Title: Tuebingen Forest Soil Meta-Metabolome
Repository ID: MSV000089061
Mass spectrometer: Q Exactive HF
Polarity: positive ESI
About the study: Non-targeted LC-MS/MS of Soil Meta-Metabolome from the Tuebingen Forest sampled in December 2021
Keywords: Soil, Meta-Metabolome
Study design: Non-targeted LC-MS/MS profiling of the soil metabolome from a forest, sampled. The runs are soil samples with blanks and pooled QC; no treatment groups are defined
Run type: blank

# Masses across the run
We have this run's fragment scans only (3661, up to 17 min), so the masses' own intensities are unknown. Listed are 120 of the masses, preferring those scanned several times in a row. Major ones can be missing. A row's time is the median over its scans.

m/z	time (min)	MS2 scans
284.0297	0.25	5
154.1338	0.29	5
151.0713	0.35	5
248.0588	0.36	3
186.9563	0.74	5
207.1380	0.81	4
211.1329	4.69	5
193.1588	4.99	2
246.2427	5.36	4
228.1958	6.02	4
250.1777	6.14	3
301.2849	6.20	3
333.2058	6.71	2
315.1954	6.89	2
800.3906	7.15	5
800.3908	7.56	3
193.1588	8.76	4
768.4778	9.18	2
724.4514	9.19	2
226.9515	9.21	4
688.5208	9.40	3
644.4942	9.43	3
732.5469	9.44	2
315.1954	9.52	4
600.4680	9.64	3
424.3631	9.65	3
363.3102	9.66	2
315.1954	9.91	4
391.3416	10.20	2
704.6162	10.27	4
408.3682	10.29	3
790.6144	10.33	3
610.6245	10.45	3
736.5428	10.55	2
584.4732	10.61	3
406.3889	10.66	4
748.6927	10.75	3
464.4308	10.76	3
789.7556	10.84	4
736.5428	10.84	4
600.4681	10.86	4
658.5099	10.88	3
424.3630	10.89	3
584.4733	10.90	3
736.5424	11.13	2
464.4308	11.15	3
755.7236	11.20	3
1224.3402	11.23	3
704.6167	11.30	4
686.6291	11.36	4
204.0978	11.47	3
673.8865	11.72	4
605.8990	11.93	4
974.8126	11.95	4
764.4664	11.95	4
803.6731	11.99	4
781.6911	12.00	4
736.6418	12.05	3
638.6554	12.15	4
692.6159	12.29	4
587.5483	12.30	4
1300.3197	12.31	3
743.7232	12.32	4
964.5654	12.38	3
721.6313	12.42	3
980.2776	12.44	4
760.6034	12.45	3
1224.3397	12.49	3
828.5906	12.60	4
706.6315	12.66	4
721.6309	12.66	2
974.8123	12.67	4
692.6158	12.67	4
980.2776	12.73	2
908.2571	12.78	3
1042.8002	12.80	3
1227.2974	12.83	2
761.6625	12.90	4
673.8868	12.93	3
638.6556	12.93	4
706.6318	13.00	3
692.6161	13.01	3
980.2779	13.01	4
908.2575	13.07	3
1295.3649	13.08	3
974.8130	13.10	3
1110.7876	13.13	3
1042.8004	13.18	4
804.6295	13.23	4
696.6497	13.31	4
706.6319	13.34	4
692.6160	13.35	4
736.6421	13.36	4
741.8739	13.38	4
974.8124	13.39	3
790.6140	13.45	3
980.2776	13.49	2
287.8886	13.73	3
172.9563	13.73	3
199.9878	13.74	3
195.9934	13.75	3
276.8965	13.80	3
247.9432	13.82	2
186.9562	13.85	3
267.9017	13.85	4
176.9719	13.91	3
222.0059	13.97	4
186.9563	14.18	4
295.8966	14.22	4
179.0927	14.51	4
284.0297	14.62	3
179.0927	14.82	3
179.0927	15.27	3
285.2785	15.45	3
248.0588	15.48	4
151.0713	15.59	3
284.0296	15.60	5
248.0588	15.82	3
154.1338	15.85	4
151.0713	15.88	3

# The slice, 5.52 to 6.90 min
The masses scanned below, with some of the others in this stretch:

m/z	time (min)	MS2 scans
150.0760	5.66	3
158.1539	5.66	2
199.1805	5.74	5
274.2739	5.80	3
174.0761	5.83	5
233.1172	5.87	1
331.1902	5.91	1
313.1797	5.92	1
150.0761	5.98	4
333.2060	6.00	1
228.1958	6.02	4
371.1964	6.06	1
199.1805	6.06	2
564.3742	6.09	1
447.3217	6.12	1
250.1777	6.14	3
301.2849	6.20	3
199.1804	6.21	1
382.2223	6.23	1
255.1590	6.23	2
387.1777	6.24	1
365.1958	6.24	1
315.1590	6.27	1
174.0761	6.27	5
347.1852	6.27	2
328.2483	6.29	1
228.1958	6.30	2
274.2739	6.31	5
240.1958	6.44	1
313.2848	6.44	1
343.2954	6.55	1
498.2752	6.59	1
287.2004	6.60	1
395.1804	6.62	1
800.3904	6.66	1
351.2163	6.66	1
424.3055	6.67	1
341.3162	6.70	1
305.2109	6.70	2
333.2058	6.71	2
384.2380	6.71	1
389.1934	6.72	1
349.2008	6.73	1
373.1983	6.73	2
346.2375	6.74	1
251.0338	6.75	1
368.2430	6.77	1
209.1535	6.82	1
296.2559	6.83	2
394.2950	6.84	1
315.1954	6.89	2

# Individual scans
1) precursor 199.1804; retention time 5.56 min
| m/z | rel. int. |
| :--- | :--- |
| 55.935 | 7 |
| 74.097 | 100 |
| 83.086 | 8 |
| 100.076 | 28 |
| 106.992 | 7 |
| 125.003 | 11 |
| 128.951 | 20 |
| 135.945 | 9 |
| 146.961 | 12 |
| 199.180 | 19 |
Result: Likely formula C11H22N2O ([M+H]+, ion C11H23N2O+). Confidence 0.95. Likely class: Organic carbonic acids and derivatives.
Structure candidates for C11H22N2O [M+H]+, most likely first:
- 45% 3-cyclohexyl-1,1-diethylurea, CCN(CC)C(=O)NC1CCCCC1
- 55% other
Assigned peaks:
- 199.180 = C11H23N2O+ precursor
- 100.076 = C5H10NO+ loss of C6H13N
- 83.086 = C6H11+
- 74.097 = C4H12N+

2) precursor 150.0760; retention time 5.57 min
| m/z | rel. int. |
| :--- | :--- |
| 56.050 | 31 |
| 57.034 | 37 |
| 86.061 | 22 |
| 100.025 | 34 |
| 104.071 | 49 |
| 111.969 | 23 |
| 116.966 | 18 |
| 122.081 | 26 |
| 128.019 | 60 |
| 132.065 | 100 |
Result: Likely formula C5H11NO4 ([M+H]+, ion C5H12NO4+). Confidence 0.94.
Assigned peaks:
- 132.065 = C5H10NO3+ loss of H2O
- 122.081 = C4H12NO3+ loss of CO
- 104.071 = C4H10NO2+ loss of CH2O2
- 86.061 = C4H8NO+ loss of CH2O2 + H2O
- 57.034 = C3H5O+ loss of C2H7NO3
- 56.050 = C3H6N+ loss of C2H6O4

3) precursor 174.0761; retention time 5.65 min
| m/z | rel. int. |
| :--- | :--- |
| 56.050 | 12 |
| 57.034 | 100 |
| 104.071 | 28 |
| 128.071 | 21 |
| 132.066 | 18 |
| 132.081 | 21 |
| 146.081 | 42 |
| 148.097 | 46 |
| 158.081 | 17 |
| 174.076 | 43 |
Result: The ion is C7H12NO4+. Confidence 0.98.
Assigned peaks:
- 174.076 = C7H12NO4+ precursor
- 146.081 = C6H12NO3+ loss of CO
- 132.066 = C5H10NO3+ loss of C2H2O
- 128.071 = C6H10NO2+ loss of CH2O2
- 104.071 = C4H10NO2+ loss of C3H2O2
- 57.034 = C3H5O+
- 56.050 = C3H6N+

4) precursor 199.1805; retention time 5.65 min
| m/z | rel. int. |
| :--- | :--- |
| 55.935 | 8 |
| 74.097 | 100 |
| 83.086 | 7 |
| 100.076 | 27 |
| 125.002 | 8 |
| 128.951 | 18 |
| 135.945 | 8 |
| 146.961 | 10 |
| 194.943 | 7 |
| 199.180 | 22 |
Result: Likely formula C11H22N2O ([M+H]+, ion C11H23N2O+). Confidence 0.97. Likely class: Organic carbonic acids and derivatives.
Structure candidates for C11H22N2O [M+H]+, most likely first:
- 45% 3-cyclohexyl-1,1-diethylurea, CCN(CC)C(=O)NC1CCCCC1
- 55% other
Assigned peaks:
- 199.180 = C11H23N2O+ precursor
- 100.076 = C5H10NO+ loss of C6H13N
- 83.086 = C6H11+
- 74.097 = C4H12N+

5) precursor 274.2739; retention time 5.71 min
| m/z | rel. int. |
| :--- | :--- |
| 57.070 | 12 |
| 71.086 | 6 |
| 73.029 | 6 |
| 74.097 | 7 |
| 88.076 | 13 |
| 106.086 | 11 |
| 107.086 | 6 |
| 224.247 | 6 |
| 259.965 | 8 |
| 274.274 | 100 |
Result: Likely formula C16H35NO2 ([M+H]+, ion C16H36NO2+). Confidence 0.87.
Structure candidates, most likely first:
- 43% Lauryldiethanolamine, CCCCCCCCCCCCN(CCO)CCO as [M+H]+
- 10% Palmitic acid, CCCCCCCCCCCCCCCC(=O)O as [M+NH4]+
- 47% other
Assigned peaks:
- 274.274 = C16H36NO2+ precursor
- 107.086 = C8H11+
- 106.086 = C4H12NO2+
- 88.076 = C4H10NO+
- 74.097 = C4H12N+
- 73.029 = C3H5O2+
- 71.086 = C5H11+
- 57.070 = C4H9+

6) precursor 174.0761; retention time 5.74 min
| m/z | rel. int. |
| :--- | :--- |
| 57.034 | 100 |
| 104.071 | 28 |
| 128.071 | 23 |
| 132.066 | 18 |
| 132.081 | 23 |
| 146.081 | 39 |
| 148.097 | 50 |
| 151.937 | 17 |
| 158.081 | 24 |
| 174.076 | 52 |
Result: The ion is C7H12NO4+. Confidence 0.98.
Assigned peaks:
- 174.076 = C7H12NO4+ precursor
- 146.081 = C6H12NO3+ loss of CO
- 132.066 = C5H10NO3+ loss of C2H2O
- 128.071 = C6H10NO2+ loss of CH2O2
- 104.071 = C4H10NO2+ loss of C3H2O2
- 57.034 = C3H5O+

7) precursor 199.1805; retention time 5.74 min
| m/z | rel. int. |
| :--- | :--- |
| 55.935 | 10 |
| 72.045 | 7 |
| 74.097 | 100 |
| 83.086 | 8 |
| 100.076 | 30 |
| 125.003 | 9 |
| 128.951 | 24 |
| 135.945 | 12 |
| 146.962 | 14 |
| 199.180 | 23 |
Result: Likely formula C11H22N2O ([M+H]+, ion C11H23N2O+). Confidence 0.96.
Structure candidates for C11H22N2O [M+H]+, most likely first:
- 45% 3-cyclohexyl-1,1-diethylurea, CCN(CC)C(=O)NC1CCCCC1
- 55% other
Assigned peaks:
- 199.180 = C11H23N2O+ precursor
- 100.076 = C5H10NO+ loss of C6H13N
- 83.086 = C6H11+
- 74.097 = C4H12N+
- 72.045 = C3H6NO+

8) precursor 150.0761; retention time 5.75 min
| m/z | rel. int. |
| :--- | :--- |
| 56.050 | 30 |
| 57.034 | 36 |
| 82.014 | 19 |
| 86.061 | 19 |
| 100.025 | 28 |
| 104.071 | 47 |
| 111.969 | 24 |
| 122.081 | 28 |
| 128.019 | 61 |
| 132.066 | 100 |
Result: Likely formula C5H11NO4 ([M+H]+, ion C5H12NO4+). Confidence 0.93.
Assigned peaks:
- 132.066 = C5H10NO3+ loss of H2O
- 122.081 = C4H12NO3+ loss of CO
- 104.071 = C4H10NO2+ loss of CH2O2
- 86.061 = C4H8NO+ loss of CH2O2 + H2O
- 57.034 = C3H5O+ loss of C2H7NO3
- 56.050 = C3H6N+ loss of C2H6O4

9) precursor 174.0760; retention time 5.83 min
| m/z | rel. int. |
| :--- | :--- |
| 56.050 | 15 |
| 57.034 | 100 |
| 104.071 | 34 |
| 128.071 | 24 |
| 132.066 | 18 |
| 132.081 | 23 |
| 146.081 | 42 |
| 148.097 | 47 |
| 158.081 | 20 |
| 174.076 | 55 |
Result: The ion is C7H12NO4+. Confidence 0.98.
Assigned peaks:
- 174.076 = C7H12NO4+ precursor
- 146.081 = C6H12NO3+ loss of CO
- 132.066 = C5H10NO3+ loss of C2H2O
- 128.071 = C6H10NO2+ loss of CH2O2
- 104.071 = C4H10NO2+ loss of C3H2O2
- 57.034 = C3H5O+
- 56.050 = C3H6N+

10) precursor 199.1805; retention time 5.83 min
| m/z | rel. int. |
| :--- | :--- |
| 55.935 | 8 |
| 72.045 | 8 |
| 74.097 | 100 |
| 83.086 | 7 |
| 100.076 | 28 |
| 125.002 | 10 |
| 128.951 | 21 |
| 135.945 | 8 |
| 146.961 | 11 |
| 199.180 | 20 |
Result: Likely formula C11H22N2O ([M+H]+, ion C11H23N2O+). Confidence 0.96. Likely class: Organic carbonic acids and derivatives.
Structure candidates for C11H22N2O [M+H]+, most likely first:
- 45% 3-cyclohexyl-1,1-diethylurea, CCN(CC)C(=O)NC1CCCCC1
- 55% other
Assigned peaks:
- 199.180 = C11H23N2O+ precursor
- 100.076 = C5H10NO+ loss of C6H13N
- 83.086 = C6H11+
- 74.097 = C4H12N+
- 72.045 = C3H6NO+

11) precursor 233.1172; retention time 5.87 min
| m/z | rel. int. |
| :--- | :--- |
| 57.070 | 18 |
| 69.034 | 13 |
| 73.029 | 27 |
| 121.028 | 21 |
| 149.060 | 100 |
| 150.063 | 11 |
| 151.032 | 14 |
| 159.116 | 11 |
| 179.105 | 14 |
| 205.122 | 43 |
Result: The ion is C14H17O3+. Confidence 0.97.
Assigned peaks:
- 205.122 = C13H17O2+ loss of CO
- 149.060 = C9H9O2+ loss of C5H8O
- 121.028 = C7H5O2+
- 73.029 = C3H5O2+
- 69.034 = C4H5O+
- 57.070 = C4H9+

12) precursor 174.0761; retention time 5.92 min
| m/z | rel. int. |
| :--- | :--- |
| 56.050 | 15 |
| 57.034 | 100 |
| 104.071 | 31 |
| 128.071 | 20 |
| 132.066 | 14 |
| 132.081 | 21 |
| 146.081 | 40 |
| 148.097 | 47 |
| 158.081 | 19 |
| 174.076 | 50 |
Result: The ion is C7H12NO4+. Confidence 0.98.
Assigned peaks:
- 174.076 = C7H12NO4+ precursor
- 146.081 = C6H12NO3+ loss of CO
- 132.066 = C5H10NO3+ loss of C2H2O
- 128.071 = C6H10NO2+ loss of CH2O2
- 104.071 = C4H10NO2+ loss of C3H2O2
- 57.034 = C3H5O+
- 56.050 = C3H6N+

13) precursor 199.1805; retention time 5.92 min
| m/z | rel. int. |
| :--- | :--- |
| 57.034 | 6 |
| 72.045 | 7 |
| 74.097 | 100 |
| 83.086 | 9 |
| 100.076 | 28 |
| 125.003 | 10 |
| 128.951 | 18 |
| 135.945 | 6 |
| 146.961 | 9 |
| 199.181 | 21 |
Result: Likely formula C11H22N2O ([M+H]+, ion C11H23N2O+). Confidence 0.96. Likely class: Organic carbonic acids and derivatives.
Structure candidates for C11H22N2O [M+H]+, most likely first:
- 45% 3-cyclohexyl-1,1-diethylurea, CCN(CC)C(=O)NC1CCCCC1
- 55% other
Assigned peaks:
- 199.181 = C11H23N2O+ precursor
- 100.076 = C5H10NO+ loss of C6H13N
- 83.086 = C6H11+
- 74.097 = C4H12N+
- 72.045 = C3H6NO+
- 57.034 = C3H5O+

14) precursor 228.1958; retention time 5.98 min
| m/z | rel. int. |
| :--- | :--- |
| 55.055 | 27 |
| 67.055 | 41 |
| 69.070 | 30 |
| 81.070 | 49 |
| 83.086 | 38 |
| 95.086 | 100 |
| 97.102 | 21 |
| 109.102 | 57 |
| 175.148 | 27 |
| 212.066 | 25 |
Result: The ion is C13H26NO2+. Confidence 1.00.
Assigned peaks:
- 175.148 = C13H19+ loss of 2 H2O + NH3
- 109.102 = C8H13+
- 97.102 = C7H13+
- 95.086 = C7H11+
- 83.086 = C6H11+
- 81.070 = C6H9+
- 69.070 = C5H9+
- 67.055 = C5H7+
- 55.055 = C4H7+

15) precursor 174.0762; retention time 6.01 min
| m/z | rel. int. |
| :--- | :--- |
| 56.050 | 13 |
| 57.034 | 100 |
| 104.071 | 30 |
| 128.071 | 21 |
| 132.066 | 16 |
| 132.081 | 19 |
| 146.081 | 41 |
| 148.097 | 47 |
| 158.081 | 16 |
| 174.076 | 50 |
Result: The ion is C7H12NO4+. Confidence 0.98.
Assigned peaks:
- 174.076 = C7H12NO4+ precursor
- 146.081 = C6H12NO3+ loss of CO
- 132.066 = C5H10NO3+ loss of C2H2O
- 128.071 = C6H10NO2+ loss of CH2O2
- 104.071 = C4H10NO2+ loss of C3H2O2
- 57.034 = C3H5O+
- 56.050 = C3H6N+

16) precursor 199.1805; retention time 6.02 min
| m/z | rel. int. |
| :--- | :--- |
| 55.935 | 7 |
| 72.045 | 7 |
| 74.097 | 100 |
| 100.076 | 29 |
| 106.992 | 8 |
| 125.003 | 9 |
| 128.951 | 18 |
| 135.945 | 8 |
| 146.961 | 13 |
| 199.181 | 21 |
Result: Likely formula C11H22N2O ([M+H]+, ion C11H23N2O+). Confidence 0.96.
Structure candidates for C11H22N2O [M+H]+, most likely first:
- 45% 3-cyclohexyl-1,1-diethylurea, CCN(CC)C(=O)NC1CCCCC1
- 55% other
Assigned peaks:
- 199.181 = C11H23N2O+ precursor
- 100.076 = C5H10NO+ loss of C6H13N
- 74.097 = C4H12N+
- 72.045 = C3H6NO+

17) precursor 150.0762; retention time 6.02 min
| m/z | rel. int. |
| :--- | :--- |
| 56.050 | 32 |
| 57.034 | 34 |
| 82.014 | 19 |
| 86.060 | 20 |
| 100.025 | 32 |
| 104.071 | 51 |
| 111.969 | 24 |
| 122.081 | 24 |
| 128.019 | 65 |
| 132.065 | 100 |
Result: Likely formula C5H11NO4 ([M+H]+, ion C5H12NO4+). Confidence 0.94.
Assigned peaks:
- 132.065 = C5H10NO3+ loss of H2O
- 122.081 = C4H12NO3+ loss of CO
- 104.071 = C4H10NO2+ loss of CH2O2
- 86.060 = C4H8NO+ loss of CH2O2 + H2O
- 57.034 = C3H5O+ loss of C2H7NO3
- 56.050 = C3H6N+ loss of C2H6O4

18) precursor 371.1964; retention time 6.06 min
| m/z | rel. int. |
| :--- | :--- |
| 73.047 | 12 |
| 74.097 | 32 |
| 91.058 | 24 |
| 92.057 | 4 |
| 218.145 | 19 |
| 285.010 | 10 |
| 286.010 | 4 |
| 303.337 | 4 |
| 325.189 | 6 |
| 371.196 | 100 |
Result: Ion formula probably C21H27N2O4+. Another ion of the same compound would help confirm this.

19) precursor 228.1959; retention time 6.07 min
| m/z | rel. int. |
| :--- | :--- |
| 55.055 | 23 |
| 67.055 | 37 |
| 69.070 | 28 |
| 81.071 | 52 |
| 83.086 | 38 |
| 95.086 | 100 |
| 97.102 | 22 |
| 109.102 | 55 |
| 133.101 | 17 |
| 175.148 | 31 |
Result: The ion is C13H26NO2+. Confidence 1.00. Likely class: Fatty Acyls.
Assigned peaks:
- 175.148 = C13H19+ loss of 2 H2O + NH3
- 133.101 = C10H13+
- 109.102 = C8H13+
- 97.102 = C7H13+
- 95.086 = C7H11+
- 83.086 = C6H11+
- 81.071 = C6H9+
- 69.070 = C5H9+
- 67.055 = C5H7+
- 55.055 = C4H7+

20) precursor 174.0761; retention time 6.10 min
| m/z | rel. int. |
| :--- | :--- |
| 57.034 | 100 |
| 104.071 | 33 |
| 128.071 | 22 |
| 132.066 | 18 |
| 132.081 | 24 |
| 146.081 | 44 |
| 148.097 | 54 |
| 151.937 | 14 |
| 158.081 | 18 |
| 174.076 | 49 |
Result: The ion is C7H12NO4+. Confidence 0.98.
Assigned peaks:
- 174.076 = C7H12NO4+ precursor
- 146.081 = C6H12NO3+ loss of CO
- 132.066 = C5H10NO3+ loss of C2H2O
- 128.071 = C6H10NO2+ loss of CH2O2
- 104.071 = C4H10NO2+ loss of C3H2O2
- 57.034 = C3H5O+

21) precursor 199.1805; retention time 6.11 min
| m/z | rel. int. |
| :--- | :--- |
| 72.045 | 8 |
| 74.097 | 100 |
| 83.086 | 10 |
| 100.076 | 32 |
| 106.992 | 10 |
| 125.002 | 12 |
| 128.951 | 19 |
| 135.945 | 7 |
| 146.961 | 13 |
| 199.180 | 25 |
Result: Likely formula C11H22N2O ([M+H]+, ion C11H23N2O+). Confidence 0.96. Likely class: Organic carbonic acids and derivatives.
Structure candidates for C11H22N2O [M+H]+, most likely first:
- 45% 3-cyclohexyl-1,1-diethylurea, CCN(CC)C(=O)NC1CCCCC1
- 55% other
Assigned peaks:
- 199.180 = C11H23N2O+ precursor
- 100.076 = C5H10NO+ loss of C6H13N
- 83.086 = C6H11+
- 74.097 = C4H12N+
- 72.045 = C3H6NO+

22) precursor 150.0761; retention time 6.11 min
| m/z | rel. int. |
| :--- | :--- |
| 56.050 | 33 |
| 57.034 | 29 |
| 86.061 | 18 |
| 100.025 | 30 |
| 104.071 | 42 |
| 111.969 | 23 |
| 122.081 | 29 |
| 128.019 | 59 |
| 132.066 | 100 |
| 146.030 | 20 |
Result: Likely formula C5H11NO4 ([M+H]+, ion C5H12NO4+). Confidence 0.94.
Assigned peaks:
- 132.066 = C5H10NO3+ loss of H2O
- 122.081 = C4H12NO3+ loss of CO
- 104.071 = C4H10NO2+ loss of CH2O2
- 86.061 = C4H8NO+ loss of CH2O2 + H2O
- 57.034 = C3H5O+ loss of C2H7NO3
- 56.050 = C3H6N+ loss of C2H6O4

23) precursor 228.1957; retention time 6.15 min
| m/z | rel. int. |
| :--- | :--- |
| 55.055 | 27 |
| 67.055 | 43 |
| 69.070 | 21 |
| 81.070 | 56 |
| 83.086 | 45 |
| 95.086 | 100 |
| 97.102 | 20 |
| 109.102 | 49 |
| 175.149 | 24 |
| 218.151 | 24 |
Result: The ion is C13H26NO2+. Confidence 1.00.
Assigned peaks:
- 175.149 = C13H19+ loss of 2 H2O + NH3
- 109.102 = C8H13+
- 97.102 = C7H13+
- 95.086 = C7H11+
- 83.086 = C6H11+
- 81.070 = C6H9+
- 69.070 = C5H9+
- 67.055 = C5H7+
- 55.055 = C4H7+

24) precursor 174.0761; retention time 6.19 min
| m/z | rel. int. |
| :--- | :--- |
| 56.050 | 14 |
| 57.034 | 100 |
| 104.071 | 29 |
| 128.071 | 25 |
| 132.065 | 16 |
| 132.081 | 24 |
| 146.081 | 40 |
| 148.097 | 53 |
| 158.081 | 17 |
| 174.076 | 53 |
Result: The ion is C7H12NO4+. Confidence 0.98.
Assigned peaks:
- 174.076 = C7H12NO4+ precursor
- 146.081 = C6H12NO3+ loss of CO
- 132.065 = C5H10NO3+ loss of C2H2O
- 128.071 = C6H10NO2+ loss of CH2O2
- 104.071 = C4H10NO2+ loss of C3H2O2
- 57.034 = C3H5O+
- 56.050 = C3H6N+

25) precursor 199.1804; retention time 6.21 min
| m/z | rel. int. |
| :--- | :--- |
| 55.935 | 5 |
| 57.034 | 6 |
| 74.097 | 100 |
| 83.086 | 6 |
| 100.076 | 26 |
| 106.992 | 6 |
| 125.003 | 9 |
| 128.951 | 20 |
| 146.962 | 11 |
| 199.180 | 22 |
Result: Likely formula C11H22N2O ([M+H]+, ion C11H23N2O+). Confidence 0.96. Likely class: Organic carbonic acids and derivatives.
Structure candidates for C11H22N2O [M+H]+, most likely first:
- 45% 3-cyclohexyl-1,1-diethylurea, CCN(CC)C(=O)NC1CCCCC1
- 55% other
Assigned peaks:
- 199.180 = C11H23N2O+ precursor
- 100.076 = C5H10NO+ loss of C6H13N
- 83.086 = C6H11+
- 74.097 = C4H12N+
- 57.034 = C3H5O+

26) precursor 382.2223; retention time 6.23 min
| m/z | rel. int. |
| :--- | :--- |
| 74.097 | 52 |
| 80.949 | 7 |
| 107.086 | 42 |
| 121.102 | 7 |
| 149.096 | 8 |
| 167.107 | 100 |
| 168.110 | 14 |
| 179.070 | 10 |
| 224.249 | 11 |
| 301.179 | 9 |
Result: The ion is C20H32NO6+. Confidence 1.00.
Assigned peaks:
- 179.070 = C10H11O3+
- 167.107 = C10H15O2+
- 149.096 = C10H13O+
- 121.102 = C9H13+
- 107.086 = C8H11+

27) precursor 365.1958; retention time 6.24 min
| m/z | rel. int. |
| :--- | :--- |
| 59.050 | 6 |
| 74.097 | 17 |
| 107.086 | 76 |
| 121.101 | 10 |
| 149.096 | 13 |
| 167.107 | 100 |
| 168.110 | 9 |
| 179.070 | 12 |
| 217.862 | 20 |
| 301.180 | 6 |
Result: Likely formula C20H28O6 ([M+H]+, ion C20H29O6+). Confidence 0.90.
Assigned peaks:
- 301.180 = C19H25O3+ loss of CH2O2 + H2O
- 179.070 = C10H11O3+
- 167.107 = C10H15O2+
- 149.096 = C10H13O+
- 121.101 = C9H13+
- 107.086 = C8H11+
- 59.050 = C3H7O+

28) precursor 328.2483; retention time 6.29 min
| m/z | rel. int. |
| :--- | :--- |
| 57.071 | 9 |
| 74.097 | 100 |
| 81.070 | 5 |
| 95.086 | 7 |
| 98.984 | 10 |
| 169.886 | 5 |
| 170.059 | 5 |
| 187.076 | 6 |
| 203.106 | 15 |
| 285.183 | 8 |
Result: The ion is C18H34NO4+. Confidence 0.96.
Assigned peaks:
- 95.086 = C7H11+
- 81.070 = C6H9+
- 74.097 = C4H12N+
- 57.071 = C4H9+

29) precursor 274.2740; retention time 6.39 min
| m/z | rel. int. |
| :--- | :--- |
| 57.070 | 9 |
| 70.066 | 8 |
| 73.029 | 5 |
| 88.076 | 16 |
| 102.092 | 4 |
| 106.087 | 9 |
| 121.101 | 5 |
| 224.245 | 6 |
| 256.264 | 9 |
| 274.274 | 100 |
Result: The ion is C16H36NO2+. Confidence 1.00. Likely class: Fatty Acyls.
Assigned peaks:
- 274.274 = C16H36NO2+ precursor
- 256.264 = C16H34NO+ loss of H2O
- 121.101 = C9H13+
- 73.029 = C3H5O2+
- 57.070 = C4H9+

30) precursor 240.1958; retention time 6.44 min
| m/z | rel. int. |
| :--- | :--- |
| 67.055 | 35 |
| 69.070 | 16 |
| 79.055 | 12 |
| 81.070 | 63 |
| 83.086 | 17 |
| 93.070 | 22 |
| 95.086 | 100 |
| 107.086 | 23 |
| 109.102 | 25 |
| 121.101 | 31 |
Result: The ion is C14H26NO2+. Confidence 0.99.
Assigned peaks:
- 121.101 = C9H13+
- 109.102 = C8H13+
- 107.086 = C8H11+
- 95.086 = C7H11+
- 93.070 = C7H9+
- 83.086 = C6H11+
- 81.070 = C6H9+
- 79.055 = C6H7+
- 69.070 = C5H9+
- 67.055 = C5H7+

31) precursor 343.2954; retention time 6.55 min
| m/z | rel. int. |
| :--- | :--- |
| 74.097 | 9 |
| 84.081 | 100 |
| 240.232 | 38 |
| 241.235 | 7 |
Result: The ion is C19H39N2O3+. Confidence 1.00.
Assigned peaks:
- 240.232 = C15H30NO+
- 84.081 = C5H10N+
- 74.097 = C4H12N+

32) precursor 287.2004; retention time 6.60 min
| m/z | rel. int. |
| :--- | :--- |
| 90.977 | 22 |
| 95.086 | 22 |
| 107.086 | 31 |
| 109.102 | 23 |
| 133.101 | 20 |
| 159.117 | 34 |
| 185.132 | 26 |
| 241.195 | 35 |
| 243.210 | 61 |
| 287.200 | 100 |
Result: The ion is C19H27O2+. Possibly formed in the source. Confidence 1.00.
Assigned peaks:
- 287.200 = C19H27O2+ precursor
- 241.195 = C18H25+ loss of CH2O2
- 159.117 = C12H15+
- 133.101 = C10H13+
- 109.102 = C8H13+
- 107.086 = C8H11+
- 95.086 = C7H11+

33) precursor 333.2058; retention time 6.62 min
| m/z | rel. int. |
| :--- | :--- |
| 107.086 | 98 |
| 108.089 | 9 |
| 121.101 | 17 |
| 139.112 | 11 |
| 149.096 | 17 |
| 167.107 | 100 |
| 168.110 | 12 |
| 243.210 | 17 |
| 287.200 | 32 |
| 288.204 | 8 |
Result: 9-hydroxy-7-(2-hydroxypropan-2-yl)-1,4a-dimethyl-2,3,4,9,10,10a-hexahydrophenanthrene-1-carboxylic acid, C20H28O4, [M+H]+, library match (level 2). SMILES CC(C)(O)c1ccc2c(c1)C(O)CC1C(C)(C(=O)O)CCCC21C. (Lipids and lipid-like molecules / Prenol lipids).
Assigned peaks:
- 287.200 = C19H27O2+ loss of CH2O2
- 243.210 = C18H27+ loss of C2H2O4
- 167.107 = C10H15O2+
- 149.096 = C10H13O+
- 139.112 = C9H15O+
- 121.101 = C9H13+
- 107.086 = C8H11+

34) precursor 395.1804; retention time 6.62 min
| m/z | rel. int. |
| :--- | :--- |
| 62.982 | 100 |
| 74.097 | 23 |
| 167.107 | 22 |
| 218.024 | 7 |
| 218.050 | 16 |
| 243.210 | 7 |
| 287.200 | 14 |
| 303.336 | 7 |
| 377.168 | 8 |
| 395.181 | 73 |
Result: Low-mass fragments fit 74.097 C4H12N+. Formula: undetermined. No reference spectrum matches.

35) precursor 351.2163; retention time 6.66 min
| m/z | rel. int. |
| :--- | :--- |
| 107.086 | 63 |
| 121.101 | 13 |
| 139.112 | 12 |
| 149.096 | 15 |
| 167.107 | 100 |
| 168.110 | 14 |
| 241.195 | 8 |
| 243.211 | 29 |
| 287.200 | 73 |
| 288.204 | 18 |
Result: Likely formula C20H30O5 ([M+H]+, ion C20H31O5+). Confidence 0.95.
Assigned peaks:
- 287.200 = C19H27O2+ loss of CH2O2 + H2O
- 243.211 = C18H27+
- 167.107 = C10H15O2+
- 149.096 = C10H13O+
- 139.112 = C9H15O+
- 121.101 = C9H13+
- 107.086 = C8H11+

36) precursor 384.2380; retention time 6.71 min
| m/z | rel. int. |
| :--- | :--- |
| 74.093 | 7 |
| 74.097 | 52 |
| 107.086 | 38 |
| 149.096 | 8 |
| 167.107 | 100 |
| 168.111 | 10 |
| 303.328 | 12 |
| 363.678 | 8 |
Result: The ion is C20H34NO6+. Confidence 0.92.
Assigned peaks:
- 167.107 = C10H15O2+
- 149.096 = C10H13O+
- 107.086 = C8H11+

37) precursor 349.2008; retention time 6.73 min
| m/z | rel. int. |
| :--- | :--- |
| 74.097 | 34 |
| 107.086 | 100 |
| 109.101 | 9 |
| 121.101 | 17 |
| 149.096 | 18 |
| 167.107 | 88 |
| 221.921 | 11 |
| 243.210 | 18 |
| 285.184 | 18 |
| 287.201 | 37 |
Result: Likely formula C20H28O5 ([M+H]+, ion C20H29O5+). Confidence 0.92.
Assigned peaks:
- 287.201 = C19H27O2+ loss of CH2O3
- 167.107 = C10H15O2+
- 149.096 = C10H13O+
- 121.101 = C9H13+
- 109.101 = C8H13+
- 107.086 = C8H11+

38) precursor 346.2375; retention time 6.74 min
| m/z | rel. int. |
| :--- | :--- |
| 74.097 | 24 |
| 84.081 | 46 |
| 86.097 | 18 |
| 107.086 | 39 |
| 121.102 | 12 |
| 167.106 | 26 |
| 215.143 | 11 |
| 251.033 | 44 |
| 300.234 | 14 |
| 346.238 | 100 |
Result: Likely formula C21H31NO3 ([M+H]+, ion C21H32NO3+). Confidence 0.84.
Assigned peaks:
- 346.238 = C21H32NO3+ precursor
- 300.234 = C20H30NO+ loss of CH2O2
- 215.143 = C15H19O+
- 167.106 = C10H15O2+
- 121.102 = C9H13+
- 107.086 = C8H11+
- 86.097 = C5H12N+
- 84.081 = C5H10N+
- 74.097 = C4H12N+

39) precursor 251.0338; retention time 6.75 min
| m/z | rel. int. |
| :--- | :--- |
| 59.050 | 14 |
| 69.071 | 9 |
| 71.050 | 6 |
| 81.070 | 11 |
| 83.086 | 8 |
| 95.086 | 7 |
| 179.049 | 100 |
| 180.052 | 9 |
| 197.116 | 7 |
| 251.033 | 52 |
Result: Low-mass fragments fit 95.086 C7H11+, 83.086 C6H11+, 81.070 C6H9+, 69.071 C5H9+. Formula: undetermined. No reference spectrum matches.

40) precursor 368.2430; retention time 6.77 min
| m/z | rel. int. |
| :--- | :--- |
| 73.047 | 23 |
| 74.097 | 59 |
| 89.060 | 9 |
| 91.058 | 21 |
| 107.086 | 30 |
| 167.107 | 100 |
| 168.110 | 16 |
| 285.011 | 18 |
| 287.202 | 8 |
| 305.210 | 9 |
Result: The ion is C20H34NO5+. Confidence 0.98.
Assigned peaks:
- 287.202 = C19H27O2+
- 167.107 = C10H15O2+
- 107.086 = C8H11+
- 74.097 = C4H12N+

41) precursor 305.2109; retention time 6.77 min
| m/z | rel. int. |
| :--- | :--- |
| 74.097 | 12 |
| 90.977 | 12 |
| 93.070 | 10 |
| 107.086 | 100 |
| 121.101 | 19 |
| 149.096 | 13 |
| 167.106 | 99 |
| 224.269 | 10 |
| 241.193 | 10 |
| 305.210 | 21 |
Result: The ion is C19H29O3+. Confidence 0.98.
Assigned peaks:
- 305.210 = C19H29O3+ precursor
- 167.106 = C10H15O2+
- 149.096 = C10H13O+
- 121.101 = C9H13+
- 107.086 = C8H11+
- 93.070 = C7H9+

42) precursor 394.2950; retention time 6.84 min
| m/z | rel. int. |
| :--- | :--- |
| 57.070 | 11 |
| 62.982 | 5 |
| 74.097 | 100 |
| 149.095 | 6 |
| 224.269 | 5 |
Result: The ion is C23H40NO4+. This scan alone may not settle the call. Confidence 0.98.
Assigned peaks:
- 74.097 = C4H12N+
- 57.070 = C4H9+

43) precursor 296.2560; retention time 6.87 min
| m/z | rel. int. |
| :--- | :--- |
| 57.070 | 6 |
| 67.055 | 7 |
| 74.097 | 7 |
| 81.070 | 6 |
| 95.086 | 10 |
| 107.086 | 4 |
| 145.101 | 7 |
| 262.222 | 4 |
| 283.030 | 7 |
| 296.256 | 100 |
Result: The ion is C16H35NNaO2+. Another ion of the same compound would help confirm this. Confidence 0.98.
Assigned peaks:
- 296.256 = C16H35NNaO2+ precursor
- 107.086 = C8H11+
- 95.086 = C7H11+
- 81.070 = C6H9+
- 74.097 = C4H12N+
- 67.055 = C5H7+
- 57.070 = C4H9+

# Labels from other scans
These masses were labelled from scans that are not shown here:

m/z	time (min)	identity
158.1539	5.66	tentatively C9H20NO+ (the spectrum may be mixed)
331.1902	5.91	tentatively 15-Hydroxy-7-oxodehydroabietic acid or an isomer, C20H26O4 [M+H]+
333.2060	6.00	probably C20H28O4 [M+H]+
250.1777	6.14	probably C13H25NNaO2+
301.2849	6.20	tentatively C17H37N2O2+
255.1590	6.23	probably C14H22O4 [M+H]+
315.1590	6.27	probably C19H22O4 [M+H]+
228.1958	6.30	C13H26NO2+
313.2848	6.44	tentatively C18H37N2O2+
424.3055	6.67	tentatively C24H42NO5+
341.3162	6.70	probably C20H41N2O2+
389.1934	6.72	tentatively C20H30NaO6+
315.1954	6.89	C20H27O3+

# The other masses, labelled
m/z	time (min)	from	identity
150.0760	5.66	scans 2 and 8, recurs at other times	probably C5H11NO4 [M+H]+ (perhaps background, or a peak's tail)
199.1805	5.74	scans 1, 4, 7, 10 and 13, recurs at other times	probably C11H22N2O [M+H]+ (perhaps background, or a peak's tail)
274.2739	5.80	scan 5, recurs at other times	probably C16H35NO2 [M+H]+ (perhaps background, or a peak's tail)
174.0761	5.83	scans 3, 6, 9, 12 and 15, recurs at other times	C7H12NO4+ (perhaps background, or a peak's tail)
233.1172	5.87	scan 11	C14H17O3+
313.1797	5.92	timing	probably [M+H-H2O]+ of the molecule that gives 331.1902 (tentatively 15-Hydroxy-7-oxodehydroabietic acid or an isomer)
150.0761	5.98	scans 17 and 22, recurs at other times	probably C5H11NO4 [M+H]+ (perhaps background, or a peak's tail)
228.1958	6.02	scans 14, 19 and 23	C13H26NO2+
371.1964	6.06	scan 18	tentatively C21H27N2O4+
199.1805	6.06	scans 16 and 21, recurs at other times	probably C11H22N2O [M+H]+ (perhaps background, or a peak's tail)
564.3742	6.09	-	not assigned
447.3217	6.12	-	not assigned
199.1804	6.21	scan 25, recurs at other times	probably C11H22N2O [M+H]+ (perhaps background, or a peak's tail)
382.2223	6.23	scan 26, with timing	probably [M+NH4]+ of the molecule that gives 365.1958 (C20H28O6)
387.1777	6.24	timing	probably [M+Na]+ of the molecule that gives 365.1958 (C20H28O6)
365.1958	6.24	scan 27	probably C20H28O6 [M+H]+
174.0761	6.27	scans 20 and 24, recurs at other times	C7H12NO4+ (perhaps background, or a peak's tail)
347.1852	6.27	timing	probably [M+H-H2O]+ of the molecule that gives 365.1958 (C20H28O6)
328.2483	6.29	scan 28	C18H34NO4+
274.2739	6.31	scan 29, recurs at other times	C16H36NO2+ (perhaps background, or a peak's tail)
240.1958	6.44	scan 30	C14H26NO2+
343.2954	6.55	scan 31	C19H39N2O3+
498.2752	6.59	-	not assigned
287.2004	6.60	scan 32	C19H27O2+
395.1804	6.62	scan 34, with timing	probably [M+2Na-H]+ of the molecule that gives 351.2163 (C20H30O5)
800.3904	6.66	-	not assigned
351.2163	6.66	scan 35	probably C20H30O5 [M+H]+
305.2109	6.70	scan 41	C19H29O3+
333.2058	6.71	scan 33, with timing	putatively 9-hydroxy-7-(2-hydroxypropan-2-yl)-1,4a-dimethyl-2,3,4,9,10,10a-hexahydrophenanthrene-1-carboxylic acid, C20H28O4 [M+H]+, though it may just be [M+H-H2O]+ of the molecule that gives 351.2163 (C20H30O5)
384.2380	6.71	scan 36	C20H34NO6+
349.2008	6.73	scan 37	probably C20H28O5 [M+H]+
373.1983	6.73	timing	probably [M+Na]+ of the molecule that gives 351.2163 (C20H30O5)
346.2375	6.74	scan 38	probably C21H31NO3 [M+H]+
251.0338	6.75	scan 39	not assigned
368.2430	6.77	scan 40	C20H34NO5+
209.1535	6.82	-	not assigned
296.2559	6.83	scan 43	probably C16H35NNaO2+
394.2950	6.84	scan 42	probably C23H40NO4+

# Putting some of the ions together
- At 5.91 min, 2 masses probably come from one molecule, tentatively 15-Hydroxy-7-oxodehydroabietic acid or an isomer (C20H26O4): 331.1902 [M+H]+ and 313.1797 [M+H-H2O]+.
- At 6.24 min, 4 masses probably come from one molecule, C20H28O6: 365.1958 [M+H]+, 387.1777 [M+Na]+, 382.2223 [M+NH4]+ and 347.1852 [M+H-H2O]+.
- At 6.66 min, 3 masses probably come from one molecule, C20H30O5: 351.2163 [M+H]+, 373.1983 [M+Na]+ and 395.1804 [M+2Na-H]+.